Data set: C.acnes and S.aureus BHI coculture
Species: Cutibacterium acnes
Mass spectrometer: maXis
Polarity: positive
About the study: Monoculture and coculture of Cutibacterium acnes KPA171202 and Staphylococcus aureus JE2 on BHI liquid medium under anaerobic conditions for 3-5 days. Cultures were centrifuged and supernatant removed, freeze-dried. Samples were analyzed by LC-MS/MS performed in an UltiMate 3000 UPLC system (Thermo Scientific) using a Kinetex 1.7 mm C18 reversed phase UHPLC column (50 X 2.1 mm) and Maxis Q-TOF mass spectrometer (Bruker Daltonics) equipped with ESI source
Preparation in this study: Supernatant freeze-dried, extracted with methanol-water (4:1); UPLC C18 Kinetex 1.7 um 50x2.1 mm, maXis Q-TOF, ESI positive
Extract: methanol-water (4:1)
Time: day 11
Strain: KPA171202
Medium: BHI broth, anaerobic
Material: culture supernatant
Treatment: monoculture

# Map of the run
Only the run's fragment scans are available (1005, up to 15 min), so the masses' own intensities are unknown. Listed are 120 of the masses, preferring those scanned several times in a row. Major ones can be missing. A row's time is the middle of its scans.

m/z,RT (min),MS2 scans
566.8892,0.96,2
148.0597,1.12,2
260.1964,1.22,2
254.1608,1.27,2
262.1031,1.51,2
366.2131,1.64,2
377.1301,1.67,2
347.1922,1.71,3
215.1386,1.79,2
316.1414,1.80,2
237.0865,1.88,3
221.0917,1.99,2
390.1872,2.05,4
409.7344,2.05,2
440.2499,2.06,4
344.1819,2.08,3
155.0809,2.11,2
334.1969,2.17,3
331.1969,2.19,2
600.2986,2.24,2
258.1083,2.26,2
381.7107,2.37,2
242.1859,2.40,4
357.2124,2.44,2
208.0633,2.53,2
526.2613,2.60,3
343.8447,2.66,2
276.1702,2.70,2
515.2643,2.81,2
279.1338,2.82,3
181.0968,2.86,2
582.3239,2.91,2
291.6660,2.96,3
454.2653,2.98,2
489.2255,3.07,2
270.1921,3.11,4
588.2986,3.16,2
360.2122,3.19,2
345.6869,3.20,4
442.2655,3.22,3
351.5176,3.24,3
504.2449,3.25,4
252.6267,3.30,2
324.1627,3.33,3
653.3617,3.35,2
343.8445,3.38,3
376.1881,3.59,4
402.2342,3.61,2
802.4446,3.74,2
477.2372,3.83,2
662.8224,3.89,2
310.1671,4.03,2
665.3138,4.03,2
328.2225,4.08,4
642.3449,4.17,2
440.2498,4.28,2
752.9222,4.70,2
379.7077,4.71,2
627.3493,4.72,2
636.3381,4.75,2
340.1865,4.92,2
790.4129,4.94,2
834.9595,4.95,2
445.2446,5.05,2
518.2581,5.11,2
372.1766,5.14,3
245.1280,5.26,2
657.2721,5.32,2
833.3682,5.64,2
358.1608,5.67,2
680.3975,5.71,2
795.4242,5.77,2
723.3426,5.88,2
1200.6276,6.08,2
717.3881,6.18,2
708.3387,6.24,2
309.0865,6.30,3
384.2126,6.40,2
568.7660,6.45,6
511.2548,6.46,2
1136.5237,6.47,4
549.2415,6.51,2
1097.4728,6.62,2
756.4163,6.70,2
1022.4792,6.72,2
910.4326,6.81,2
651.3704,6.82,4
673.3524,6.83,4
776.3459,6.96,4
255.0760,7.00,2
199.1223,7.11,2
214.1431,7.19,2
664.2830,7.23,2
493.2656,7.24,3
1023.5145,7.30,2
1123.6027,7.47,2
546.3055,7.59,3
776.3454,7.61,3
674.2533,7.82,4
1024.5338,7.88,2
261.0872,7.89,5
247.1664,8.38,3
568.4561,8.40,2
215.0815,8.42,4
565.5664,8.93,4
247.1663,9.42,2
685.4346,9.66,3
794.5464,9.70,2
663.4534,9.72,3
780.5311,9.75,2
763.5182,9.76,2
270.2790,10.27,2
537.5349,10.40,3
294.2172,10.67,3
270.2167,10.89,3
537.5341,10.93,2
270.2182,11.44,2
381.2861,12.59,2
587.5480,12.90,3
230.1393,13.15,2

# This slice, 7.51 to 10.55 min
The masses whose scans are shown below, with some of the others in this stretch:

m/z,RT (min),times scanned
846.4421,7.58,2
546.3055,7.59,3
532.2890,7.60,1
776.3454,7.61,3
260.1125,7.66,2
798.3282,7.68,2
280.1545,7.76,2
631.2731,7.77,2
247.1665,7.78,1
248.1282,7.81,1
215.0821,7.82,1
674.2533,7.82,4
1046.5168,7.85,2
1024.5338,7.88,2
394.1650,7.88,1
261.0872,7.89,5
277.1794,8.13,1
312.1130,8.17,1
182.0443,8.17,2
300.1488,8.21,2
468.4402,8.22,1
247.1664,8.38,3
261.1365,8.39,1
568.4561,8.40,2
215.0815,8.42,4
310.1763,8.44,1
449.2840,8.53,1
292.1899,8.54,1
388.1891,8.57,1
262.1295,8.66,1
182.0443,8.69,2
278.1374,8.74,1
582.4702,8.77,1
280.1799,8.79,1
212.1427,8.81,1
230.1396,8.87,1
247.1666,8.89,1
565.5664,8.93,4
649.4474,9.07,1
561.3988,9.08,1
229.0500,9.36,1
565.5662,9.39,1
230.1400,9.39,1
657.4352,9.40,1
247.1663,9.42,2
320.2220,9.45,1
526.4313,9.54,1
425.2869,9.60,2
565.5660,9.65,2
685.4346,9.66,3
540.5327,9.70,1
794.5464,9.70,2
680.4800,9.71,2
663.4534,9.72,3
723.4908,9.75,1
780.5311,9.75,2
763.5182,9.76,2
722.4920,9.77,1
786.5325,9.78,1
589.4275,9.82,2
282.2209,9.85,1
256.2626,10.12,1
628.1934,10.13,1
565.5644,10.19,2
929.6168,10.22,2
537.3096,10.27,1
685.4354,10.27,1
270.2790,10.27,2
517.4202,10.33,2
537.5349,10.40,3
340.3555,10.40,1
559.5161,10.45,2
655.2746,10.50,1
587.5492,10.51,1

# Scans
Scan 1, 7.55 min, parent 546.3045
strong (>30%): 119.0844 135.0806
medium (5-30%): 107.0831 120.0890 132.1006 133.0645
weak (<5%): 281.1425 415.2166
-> Fragments with one fitting formula: 135.0806 C9H11O+, 119.0844 C9H11+. No confident formula. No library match.

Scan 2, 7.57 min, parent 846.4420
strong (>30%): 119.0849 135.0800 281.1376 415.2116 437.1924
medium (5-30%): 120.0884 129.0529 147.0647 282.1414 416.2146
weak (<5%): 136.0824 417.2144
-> Fragments with one fitting formula: 135.0800 C9H11O+, 119.0849 C9H11+. No confident formula. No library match.

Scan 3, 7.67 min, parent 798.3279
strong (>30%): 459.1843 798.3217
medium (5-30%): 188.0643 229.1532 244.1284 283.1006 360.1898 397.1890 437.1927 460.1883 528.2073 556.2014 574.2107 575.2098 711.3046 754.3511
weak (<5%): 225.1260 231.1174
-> Likely formula C35H49N7O13 ([M+Na]+, ion C35H49N7NaO13+). Another ion of the same compound would help confirm this. (p = 0.86).
Peak assignments:
  225.1260 C16H17O+
  229.1532 C11H21N2O3+
  798.3217 C35H49N7NaO13+ (precursor)

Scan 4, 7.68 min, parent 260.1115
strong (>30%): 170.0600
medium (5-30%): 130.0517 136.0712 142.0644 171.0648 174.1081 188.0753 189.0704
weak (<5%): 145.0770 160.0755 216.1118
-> Fragments with one fitting formula: 142.0644 C10H8N+. Ranked ion formulas (unconfirmed): C11H18NO6+, score 0.15. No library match.

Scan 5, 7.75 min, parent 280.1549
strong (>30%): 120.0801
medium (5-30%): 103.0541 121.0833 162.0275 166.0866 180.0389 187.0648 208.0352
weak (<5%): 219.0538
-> Fragments with one fitting formula: 120.0801 C8H10N+, 103.0541 C8H7+. No confident formula. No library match.

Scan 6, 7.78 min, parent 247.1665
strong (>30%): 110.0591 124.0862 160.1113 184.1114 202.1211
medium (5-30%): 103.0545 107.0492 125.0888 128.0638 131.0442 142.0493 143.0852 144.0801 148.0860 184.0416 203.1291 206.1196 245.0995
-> Tentative composition C12H19N6+. The call may need more than this one scan. (p = 0.60).
Peak assignments:
  103.0545 C8H7+ (loss of C4H12N6)
  110.0591 C4H6N4+•
  124.0862 C6H10N3+ (loss of C6H9N3)
  148.0860 C8H10N3+ (loss of C4H9N3)
  202.1211 C11H14N4+•
  203.1291 C11H15N4+ (loss of CH4N2)
Candidates for C6H9N3 [2M+H]+, with the chance of each:
  benzene-1,3,5-triamine, Nc1cc(N)cc(N)c1 0.15
  2-amino-4,6-dimethylpyrimidine, Cc1cc(C)nc(N)n1 0.03
  something else 0.82

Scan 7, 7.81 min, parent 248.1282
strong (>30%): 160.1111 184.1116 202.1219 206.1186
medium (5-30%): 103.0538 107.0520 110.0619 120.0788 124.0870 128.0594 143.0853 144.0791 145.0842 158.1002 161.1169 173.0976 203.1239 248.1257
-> Likely formula C14H17NO3 ([M+H]+, ion C14H18NO3+). (p = 0.97).
Peak assignments:
  103.0538 C8H7+ (loss of C6H11NO3)
  143.0853 C11H11+ (loss of C3H7NO3)
  144.0791 C10H10N+ (loss of C4H8O3)
  160.1111 C11H14N+ (loss of C3H4O3)
  184.1116 C13H14N+ (loss of CH2O2 + H2O)
  202.1219 C13H16NO+ (loss of CH2O2)
  248.1257 C14H18NO3+ (precursor)
Candidates for C14H17NO3 [M+H]+, with the chance of each:
  2-(4-oxopent-2-en-2-ylamino)-3-phenylpropanoic acid, CC(=O)C=C(C)NC(Cc1ccccc1)C(=O)O 0.45
  something else 0.55

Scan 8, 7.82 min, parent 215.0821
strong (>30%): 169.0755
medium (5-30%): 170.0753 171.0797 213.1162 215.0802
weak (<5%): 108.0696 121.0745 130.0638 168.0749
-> Likely formula C12H10N2O2 ([M+H]+, ion C12H11N2O2+). (p = 0.96).
Peak assignments:
  130.0638 C9H8N+ (loss of C3H3NO2)
  169.0755 C11H9N2+ (loss of CH2O2)
  215.0802 C12H11N2O2+ (precursor)
Candidates for C12H10N2O2 [M+H]+, with the chance of each:
  4,9-dihydro-3H-pyrido[3,4-b]indole-3-carboxylic acid, O=C(O)C1Cc2c([nH]c3ccccc23)C=N1 0.15
  1H-perimidin-2-ylmethanediol, OC(O)C1=Nc2cccc3cccc(c23)N1 0.04
  3,6-dihydropyrrolo[3,2-e]indol-2-ylmethyl formate, O=COCc1cc2c(ccc3[nH]ccc32)[nH]1 0.03
  something else 0.78

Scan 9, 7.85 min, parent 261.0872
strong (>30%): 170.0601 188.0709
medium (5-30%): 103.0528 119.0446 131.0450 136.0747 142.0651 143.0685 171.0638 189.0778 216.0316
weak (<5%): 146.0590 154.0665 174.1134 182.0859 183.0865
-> Tentatively O=C(O)C1Cc2c([nH]c3ccccc23)C(C(=O)O)N1 (C13H12N2O4, [M+H]+). (p = 0.55).
Peak assignments:
  103.0528 C8H7+ (loss of C5H6N2O4)
  119.0446 C3H7N2O3+ (loss of C10H6O)
  131.0450 C4H7N2O3+ (loss of C9H6O)
  136.0747 C8H10NO+ (loss of C5H3NO3)
  142.0651 C10H8N+ (loss of C3H5NO4)
  146.0590 C9H8NO+ (loss of C4H5NO3)
  170.0601 C11H8NO+ (loss of C2H5NO3)
Candidates for C13H12N2O4 [M+H]+, with the chance of each:
  O=C(O)C1Cc2c([nH]c3ccccc23)C(C(=O)O)N1 0.55
  something else 0.45

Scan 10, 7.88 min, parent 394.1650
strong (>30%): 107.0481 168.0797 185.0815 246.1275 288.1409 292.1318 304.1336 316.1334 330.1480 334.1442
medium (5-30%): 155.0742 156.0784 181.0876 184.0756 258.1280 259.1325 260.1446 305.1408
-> Mass differences fit C2H4O2 to 334.1442, CH2O2 + H2O to 330.1480. No confident formula. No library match.

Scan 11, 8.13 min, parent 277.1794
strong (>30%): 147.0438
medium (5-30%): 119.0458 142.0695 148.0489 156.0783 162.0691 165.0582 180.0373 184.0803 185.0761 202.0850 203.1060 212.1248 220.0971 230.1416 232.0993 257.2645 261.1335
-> Composition C17H25O3+; not identified further. (p = 0.99). Likely class: Cinnamic acids and derivatives.
Peak assignments:
  147.0438 C9H7O2+ (loss of C8H18O)
  203.1060 C13H15O2+ (loss of C4H10O)

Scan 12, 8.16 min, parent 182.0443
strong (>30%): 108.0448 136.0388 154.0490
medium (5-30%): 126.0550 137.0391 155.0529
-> Tentative composition C8H8NO4+. The call may need more than this one scan. (p = 0.81).
Peak assignments:
  108.0448 C6H6NO+ (loss of C2H2O3)
  126.0550 C6H8NO2+ (loss of C2O2)
  136.0388 C7H6NO2+ (loss of CH2O2)
  154.0490 C7H8NO3+ (loss of CO)

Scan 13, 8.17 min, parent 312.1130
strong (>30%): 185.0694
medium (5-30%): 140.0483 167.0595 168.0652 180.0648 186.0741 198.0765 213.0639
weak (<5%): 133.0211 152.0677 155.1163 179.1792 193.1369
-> Likely formula C20H13N3O ([M+H]+, ion C20H14N3O+). This scan alone may not settle the call. (p = 0.93).
Peak assignments:
  140.0483 C10H6N+ (loss of C10H8N2O)
  167.0595 C11H7N2+ (loss of C9H7NO)
  185.0694 C11H9N2O+ (loss of C9H5N)
Candidates for C20H13N3O [M+H]+, with the chance of each:
  (1H-Indol-3-yl)(9H-pyrido[3,4-b]indol-1-yl)methanone, O=C(c1c[nH]c2ccccc12)c1nccc2c1[nH]c1ccccc12 0.14
  Marinoquinoline F, O=C(c1c[nH]c2ccccc12)c1nc2ccccc2c2cc[nH]c12 0.09
  something else 0.77

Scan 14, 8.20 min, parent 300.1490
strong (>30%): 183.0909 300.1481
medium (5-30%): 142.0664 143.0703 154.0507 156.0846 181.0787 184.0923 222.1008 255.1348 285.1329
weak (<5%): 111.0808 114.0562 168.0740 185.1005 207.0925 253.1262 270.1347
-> Tentative composition C20H18N3+. (p = 0.60).
Peak assignments:
  183.0909 C12H11N2+ (loss of C8H7N)
  222.1008 C14H12N3+ (loss of C6H6)
  300.1481 C20H18N3+ (precursor)

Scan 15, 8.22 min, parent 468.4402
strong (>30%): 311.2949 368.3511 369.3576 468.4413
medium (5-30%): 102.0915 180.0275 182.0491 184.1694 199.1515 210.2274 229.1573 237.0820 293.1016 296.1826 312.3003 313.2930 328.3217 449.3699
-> [M+H]+ of C29H57NO3; a weak lead is CCCCCCCCCCCCCCCCCC(=O)OCCN1C(C)(C)CC(O)CC1(C)C or something close to it. This scan alone may not settle the call. (p = 0.65).
Peak assignments:
  102.0915 C5H12NO+
  184.1694 C11H22NO+
  368.3511 C23H46NO2+ (loss of C6H12O)
  468.4413 C29H58NO3+ (precursor)

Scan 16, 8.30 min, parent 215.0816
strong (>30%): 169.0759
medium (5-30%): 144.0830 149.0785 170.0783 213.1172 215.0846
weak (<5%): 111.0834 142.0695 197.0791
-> Tentative composition C12H11N2O2+. The call may need more than this one scan. (p = 0.78).
Peak assignments:
  169.0759 C11H9N2+ (loss of CH2O2)
Candidates for C12H10N2O2 [M+H]+, with the chance of each:
  4,9-dihydro-3H-pyrido[3,4-b]indole-3-carboxylic acid, O=C(O)C1Cc2c([nH]c3ccccc23)C=N1 0.11
  1H-perimidin-2-ylmethanediol, OC(O)C1=Nc2cccc3cccc(c23)N1 0.03
  something else 0.86

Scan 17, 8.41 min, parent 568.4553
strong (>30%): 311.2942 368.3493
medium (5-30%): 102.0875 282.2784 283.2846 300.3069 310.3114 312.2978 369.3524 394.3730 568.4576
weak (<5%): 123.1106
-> Likely formula C33H61NO6 ([M+H]+, ion C33H62NO6+). This scan alone may not settle the call. (p = 0.82).
Peak assignments:
  282.2784 C18H36NO+
  311.2942 C20H39O2+
  368.3493 C23H46NO2+
  568.4576 C33H62NO6+ (precursor)
Candidates for C33H61NO6 [M+H]+, with the chance of each:
  CCCCCCCCCCCCCCCCCC(=O)OCCN1C(C)(C)CC(OC(=O)CCC(=O)O)CC1(C)C (in silico) 0.18
  something else 0.82

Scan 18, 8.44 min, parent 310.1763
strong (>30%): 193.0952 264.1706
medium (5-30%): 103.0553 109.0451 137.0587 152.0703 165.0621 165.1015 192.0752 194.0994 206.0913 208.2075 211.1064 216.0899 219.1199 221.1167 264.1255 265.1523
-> Likely formula C15H23N3O4 ([M+H]+, ion C15H24N3O4+). This scan alone may not settle the call. (p = 0.92).
Peak assignments:
  137.0587 C8H9O2+ (loss of C7H15N3O2)
  152.0703 C8H10NO2+ (loss of C7H14N2O2)
  165.1015 C9H13N2O+ (loss of C6H11NO3)
  192.0752 C9H10N3O2+ (loss of C6H14O2)
  206.0913 C10H12N3O2+ (loss of C5H12O2)
  211.1064 C10H15N2O3+ (loss of C5H9NO)
  221.1167 C13H17O3+ (loss of C2H7N3O)
  264.1706 C14H22N3O2+ (loss of CH2O2)
  265.1523 C14H21N2O3+ (loss of CH3NO)

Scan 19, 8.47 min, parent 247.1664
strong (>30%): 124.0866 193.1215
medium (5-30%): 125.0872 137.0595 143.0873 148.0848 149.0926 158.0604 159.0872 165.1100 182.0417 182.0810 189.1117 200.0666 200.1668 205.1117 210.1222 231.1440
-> Composition C12H19N6+; not identified further. This scan alone may not settle the call.

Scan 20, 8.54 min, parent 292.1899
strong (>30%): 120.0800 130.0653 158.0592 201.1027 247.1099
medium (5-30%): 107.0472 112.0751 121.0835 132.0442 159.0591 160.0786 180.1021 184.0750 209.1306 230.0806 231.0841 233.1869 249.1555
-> Likely formula C17H25NO3 ([M+H]+, ion C17H26NO3+). (p = 0.95).
Peak assignments:
  112.0751 C6H10NO+ (loss of C11H16O2)
  120.0800 C8H10N+ (loss of C9H16O3)
  130.0653 C9H8N+ (loss of C8H18O3)
  132.0442 C8H6NO+ (loss of C9H20O2)
  158.0592 C10H8NO+
  209.1306 C16H17+
Candidates for C17H25NO3 [M+H]+, with the chance of each:
  Phe-C8:0, CCCCCCCC(=O)NC(Cc1ccccc1)C(=O)O 0.11
  something else 0.89

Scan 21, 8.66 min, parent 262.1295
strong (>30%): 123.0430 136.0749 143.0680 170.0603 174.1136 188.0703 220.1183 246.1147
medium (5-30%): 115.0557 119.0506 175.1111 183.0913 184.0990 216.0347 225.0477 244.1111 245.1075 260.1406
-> Mass differences fit C2H2O to 220.1183. No confident formula. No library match.

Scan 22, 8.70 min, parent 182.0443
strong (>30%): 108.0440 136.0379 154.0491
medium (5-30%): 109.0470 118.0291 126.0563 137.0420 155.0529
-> Tentative composition C8H8NO4+. The call may need more than this one scan. (p = 0.81).
Peak assignments:
  108.0440 C6H6NO+ (loss of C2H2O3)
  118.0291 C7H4NO+ (loss of CH2O2 + H2O)
  136.0379 C7H6NO2+ (loss of CH2O2)
  154.0491 C7H8NO3+ (loss of CO)

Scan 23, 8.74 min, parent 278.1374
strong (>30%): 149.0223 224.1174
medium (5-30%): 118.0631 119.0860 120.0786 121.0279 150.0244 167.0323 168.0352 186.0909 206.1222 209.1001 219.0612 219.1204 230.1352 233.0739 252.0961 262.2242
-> Composition C15H20NO4+; not identified further. This scan alone may not settle the call. (p = 0.91).
Peak assignments:
  121.0279 C7H5O2+ (loss of C8H15NO2)
  149.0223 C8H5O3+ (loss of C7H15NO)
  167.0323 C8H7O4+ (loss of C7H13N)
  186.0909 C12H12NO+ (loss of C3H8O3)

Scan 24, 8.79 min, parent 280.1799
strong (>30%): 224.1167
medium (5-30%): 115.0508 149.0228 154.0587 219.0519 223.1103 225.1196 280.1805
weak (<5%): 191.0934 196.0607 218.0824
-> Tentative composition C18H22N3+. (p = 0.71).
Peak assignments:
  223.1103 C14H13N3+•
  224.1167 C14H14N3+ (loss of C4H8)
  280.1805 C18H22N3+ (precursor)

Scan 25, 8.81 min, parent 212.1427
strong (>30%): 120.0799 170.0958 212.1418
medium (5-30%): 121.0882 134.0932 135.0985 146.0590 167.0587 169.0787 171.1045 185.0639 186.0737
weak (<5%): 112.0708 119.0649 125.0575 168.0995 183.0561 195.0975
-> Likely formula C15H17N ([M+H]+, ion C15H18N+). This scan alone may not settle the call. (p = 0.85).
Peak assignments:
  120.0799 C8H10N+ (loss of C7H8)
  170.0958 C12H12N+ (loss of C3H6)
  212.1418 C15H18N+ (precursor)
Candidates for C15H19NO [M+H-H2O]+, with the chance of each:
  pronethalol, CC(C)NCC(O)c1ccc2ccccc2c1 0.19
  something else 0.81

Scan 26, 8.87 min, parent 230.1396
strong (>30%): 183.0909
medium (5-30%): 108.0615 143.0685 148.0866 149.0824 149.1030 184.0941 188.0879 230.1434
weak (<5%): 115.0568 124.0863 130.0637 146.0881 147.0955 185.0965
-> Tentative composition C12H16N5+. Another ion of the same compound would help confirm this.

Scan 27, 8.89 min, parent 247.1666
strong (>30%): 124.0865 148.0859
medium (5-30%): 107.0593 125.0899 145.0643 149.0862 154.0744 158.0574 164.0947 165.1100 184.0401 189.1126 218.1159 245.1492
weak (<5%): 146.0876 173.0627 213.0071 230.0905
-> Tentative composition C12H19N6+. This scan alone may not settle the call. (p = 0.87).
Peak assignments:
  107.0593 C6H7N2+ (loss of C6H12N4)
  124.0865 C6H10N3+ (loss of C6H9N3)
  148.0859 C8H10N3+ (loss of C4H9N3)
  189.1126 C10H13N4+ (loss of C2H6N2)

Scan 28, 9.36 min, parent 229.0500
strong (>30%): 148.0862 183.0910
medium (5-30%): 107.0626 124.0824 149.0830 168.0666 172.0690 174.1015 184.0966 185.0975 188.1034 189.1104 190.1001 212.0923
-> Mass differences fit HPO3 to 149.0830. No confident formula. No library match.

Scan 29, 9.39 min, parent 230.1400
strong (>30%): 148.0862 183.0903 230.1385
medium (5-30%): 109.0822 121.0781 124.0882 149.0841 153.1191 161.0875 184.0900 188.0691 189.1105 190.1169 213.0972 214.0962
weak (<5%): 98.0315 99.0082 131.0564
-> Tentative composition C12H16N5+. Another ion of the same compound would help confirm this.

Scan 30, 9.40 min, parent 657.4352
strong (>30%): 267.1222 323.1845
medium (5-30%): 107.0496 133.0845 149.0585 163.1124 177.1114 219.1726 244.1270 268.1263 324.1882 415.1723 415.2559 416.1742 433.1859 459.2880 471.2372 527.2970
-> Tentatively CC(C)(C)c1cc(CCC(=O)OCC(CO)(CO)COC(=O)CCc2cc(C(C)(C)C)c(O)c(C(C)(C)C)c2)cc(C(C)(C)C)c1O (C39H60O8, [M+H]+). (p = 0.62). Likely class: Benzene and substituted derivatives.
Peak assignments:
  107.0496 C7H7O+
  149.0585 C9H9O2+
  219.1726 C15H23O+
  267.1222 C14H19O5+
  323.1845 C18H27O5+
  415.1723 C23H27O7+
  471.2372 C27H35O7+ (loss of C12H26O)
  527.2970 C31H43O7+ (loss of C8H18O)
Candidates for C39H60O8 [M+H]+, with the chance of each:
  CC(C)(C)c1cc(CCC(=O)OCC(CO)(CO)COC(=O)CCc2cc(C(C)(C)C)c(O)c(C(C)(C)C)c2)cc(C(C)(C)C)c1O 0.62
  CC(C)(C)c1cc(CCC(=O)OCC(C)(COC(=O)CCc2cc(C(C)(C)C)c(O)c(C(C)(C)C)c2)C(O)O)cc(C(C)(C)C)c1O 0.07
  something else 0.31

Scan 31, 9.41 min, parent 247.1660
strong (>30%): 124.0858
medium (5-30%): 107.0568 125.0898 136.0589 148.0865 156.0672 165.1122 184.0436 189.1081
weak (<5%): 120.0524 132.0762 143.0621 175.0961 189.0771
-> Tentative composition C12H19N6+. This scan alone may not settle the call. (p = 0.90).
Peak assignments:
  124.0858 C6H10N3+ (loss of C6H9N3)
  148.0865 C8H10N3+ (loss of C4H9N3)
  165.1122 C8H13N4+ (loss of C4H6N2)
  175.0961 C9H11N4+ (loss of C3H8N2)

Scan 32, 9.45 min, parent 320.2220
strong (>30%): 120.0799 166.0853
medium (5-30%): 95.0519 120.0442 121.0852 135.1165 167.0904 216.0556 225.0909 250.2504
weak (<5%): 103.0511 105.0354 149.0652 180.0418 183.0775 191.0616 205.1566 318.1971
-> Tentatively Phe-C10:0, CCCCCCCCCC(=O)NC(Cc1ccccc1)C(=O)O (C19H29NO3, [M+H]+). (p = 0.54). Likely class: Carboxylic acids and derivatives. This scan alone may not settle the call.
Peak assignments:
  120.0442 C7H6NO+
  120.0799 C8H10N+
  135.1165 C10H15+ (loss of C9H15NO3)
  166.0853 C9H12NO2+ (loss of C10H18O)
Candidates for C19H29NO3 [M+H]+, with the chance of each:
  Phe-C10:0, CCCCCCCCCC(=O)NC(Cc1ccccc1)C(=O)O 0.54
  something else 0.46

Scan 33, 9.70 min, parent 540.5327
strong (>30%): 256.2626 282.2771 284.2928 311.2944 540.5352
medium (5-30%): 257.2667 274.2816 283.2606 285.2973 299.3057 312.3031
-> Composition C34H70NO3+; not identified further. (p = 0.99).
Peak assignments:
  256.2626 C16H34NO+
  282.2771 C18H36NO+
  283.2606 C18H35O2+
  284.2928 C18H38NO+
  311.2944 C20H39O2+
  540.5352 C34H70NO3+ (precursor)

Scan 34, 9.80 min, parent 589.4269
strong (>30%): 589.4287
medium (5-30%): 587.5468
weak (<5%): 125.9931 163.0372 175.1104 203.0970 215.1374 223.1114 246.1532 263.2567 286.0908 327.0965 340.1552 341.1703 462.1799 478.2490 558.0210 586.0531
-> Tentative composition C30H62NaO9+. Another ion of the same compound would help confirm this.

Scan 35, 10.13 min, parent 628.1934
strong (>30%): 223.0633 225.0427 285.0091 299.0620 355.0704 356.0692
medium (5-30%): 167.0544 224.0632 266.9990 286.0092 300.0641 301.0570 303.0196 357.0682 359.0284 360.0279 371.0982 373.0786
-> Likely siloxane background ion. (p = 0.95)

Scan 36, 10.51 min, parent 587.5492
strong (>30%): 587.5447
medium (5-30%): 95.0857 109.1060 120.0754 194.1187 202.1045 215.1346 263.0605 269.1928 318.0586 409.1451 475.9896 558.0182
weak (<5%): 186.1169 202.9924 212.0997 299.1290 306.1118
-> Tentative composition C36H72N2NaO2+. Another ion of the same compound would help confirm this.

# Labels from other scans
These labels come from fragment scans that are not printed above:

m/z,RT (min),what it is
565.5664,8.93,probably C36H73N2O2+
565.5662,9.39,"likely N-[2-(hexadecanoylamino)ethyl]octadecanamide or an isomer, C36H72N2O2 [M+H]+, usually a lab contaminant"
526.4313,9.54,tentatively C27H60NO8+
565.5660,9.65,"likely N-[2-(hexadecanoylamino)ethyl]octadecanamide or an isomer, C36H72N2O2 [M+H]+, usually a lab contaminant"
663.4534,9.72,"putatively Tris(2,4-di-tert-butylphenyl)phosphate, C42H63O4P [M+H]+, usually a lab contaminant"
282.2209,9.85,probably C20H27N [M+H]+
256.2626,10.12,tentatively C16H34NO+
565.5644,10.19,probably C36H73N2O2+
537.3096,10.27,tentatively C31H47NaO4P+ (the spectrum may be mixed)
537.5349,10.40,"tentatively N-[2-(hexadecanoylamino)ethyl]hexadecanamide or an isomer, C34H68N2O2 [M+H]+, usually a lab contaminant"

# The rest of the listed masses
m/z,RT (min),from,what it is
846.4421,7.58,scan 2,unlabelled
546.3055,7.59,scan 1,unlabelled
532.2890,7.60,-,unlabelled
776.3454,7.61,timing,probably [M+H]+ of the molecule that gives 798.3282 (C35H49N7O13)
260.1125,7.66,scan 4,unlabelled
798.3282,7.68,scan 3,probably C35H49N7O13 [M+Na]+
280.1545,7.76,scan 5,unlabelled
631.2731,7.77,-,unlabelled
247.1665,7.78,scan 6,tentatively C12H19N6+
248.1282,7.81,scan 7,probably C14H17NO3 [M+H]+
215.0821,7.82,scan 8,probably C12H10N2O2 [M+H]+
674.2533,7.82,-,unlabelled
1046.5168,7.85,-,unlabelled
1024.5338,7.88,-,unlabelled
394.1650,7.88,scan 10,unlabelled
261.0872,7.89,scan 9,"tentatively O=C(O)C1Cc2c([nH]c3ccccc23)C(C(=O)O)N1, C13H12N2O4 [M+H]+"
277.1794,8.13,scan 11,C17H25O3+
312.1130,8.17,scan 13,probably C20H13N3O [M+H]+
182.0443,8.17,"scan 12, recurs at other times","tentatively C8H8NO4+ (perhaps background, or a peak's tail)"
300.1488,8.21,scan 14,tentatively C20H18N3+
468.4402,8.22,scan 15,"tentatively CCCCCCCCCCCCCCCCCC(=O)OCCN1C(C)(C)CC(O)CC1(C)C or an isomer, C29H57NO3 [M+H]+, usually a lab contaminant"
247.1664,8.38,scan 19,probably C12H19N6+
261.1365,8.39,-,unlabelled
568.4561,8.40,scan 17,probably C33H61NO6 [M+H]+
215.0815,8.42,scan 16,tentatively C12H11N2O2+
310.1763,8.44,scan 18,probably C15H23N3O4 [M+H]+
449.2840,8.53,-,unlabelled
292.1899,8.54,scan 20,probably C17H25NO3 [M+H]+
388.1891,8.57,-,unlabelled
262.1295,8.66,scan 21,unlabelled
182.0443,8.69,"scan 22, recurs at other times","tentatively C8H8NO4+ (perhaps background, or a peak's tail)"
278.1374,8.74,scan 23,probably C15H20NO4+
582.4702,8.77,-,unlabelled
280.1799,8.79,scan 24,tentatively C18H22N3+
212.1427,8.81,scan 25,probably C15H17N [M+H]+
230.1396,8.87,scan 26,tentatively C12H16N5+
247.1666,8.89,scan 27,tentatively C12H19N6+
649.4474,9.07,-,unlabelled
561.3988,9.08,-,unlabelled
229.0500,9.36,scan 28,unlabelled
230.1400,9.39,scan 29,tentatively C12H16N5+
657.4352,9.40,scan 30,"tentatively CC(C)(C)c1cc(CCC(=O)OCC(CO)(CO)COC(=O)CCc2cc(C(C)(C)C)c(O)c(C(C)(C)C)c2)cc(C(C)(C)C)c1O, C39H60O8 [M+H]+, usually a lab contaminant"
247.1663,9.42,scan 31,tentatively C12H19N6+
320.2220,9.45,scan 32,"tentatively Phe-C10:0, C19H29NO3 [M+H]+"
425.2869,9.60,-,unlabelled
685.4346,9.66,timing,"probably [M+Na]+ of the molecule that gives 663.4534 (putatively Tris(2,4-di-tert-butylphenyl)phosphate), usually a lab contaminant"
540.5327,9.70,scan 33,C34H70NO3+
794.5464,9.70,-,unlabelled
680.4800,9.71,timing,"probably [M+NH4]+ of the molecule that gives 663.4534 (putatively Tris(2,4-di-tert-butylphenyl)phosphate), usually a lab contaminant"
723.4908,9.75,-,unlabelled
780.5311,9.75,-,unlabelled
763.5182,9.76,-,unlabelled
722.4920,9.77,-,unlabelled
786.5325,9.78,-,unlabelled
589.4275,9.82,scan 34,tentatively C30H62NaO9+
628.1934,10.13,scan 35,probably a siloxane background ion
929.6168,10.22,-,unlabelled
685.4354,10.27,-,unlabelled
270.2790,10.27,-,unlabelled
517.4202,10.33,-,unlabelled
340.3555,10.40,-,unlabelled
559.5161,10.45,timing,"probably [M+Na]+ of the molecule that gives 537.5349 (tentatively N-[2-(hexadecanoylamino)ethyl]hexadecanamide or an isomer), usually a lab contaminant"
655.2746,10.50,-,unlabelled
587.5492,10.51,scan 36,tentatively C36H72N2NaO2+

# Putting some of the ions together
- At 7.68 min, 2 masses probably come from one molecule, C35H49N7O13: 798.3282 [M+Na]+ and 776.3454 [M+H]+.
- At 9.72 min, 3 masses probably come from one molecule, putatively Tris(2,4-di-tert-butylphenyl)phosphate (C42H63O4P), usually a lab contaminant: 663.4534 [M+H]+, 685.4346 [M+Na]+ and 680.4800 [M+NH4]+.
- At 10.40 min, 2 masses probably come from one molecule, tentatively N-[2-(hexadecanoylamino)ethyl]hexadecanamide or an isomer (C34H68N2O2), usually a lab contaminant: 537.5349 [M+H]+ and 559.5161 [M+Na]+.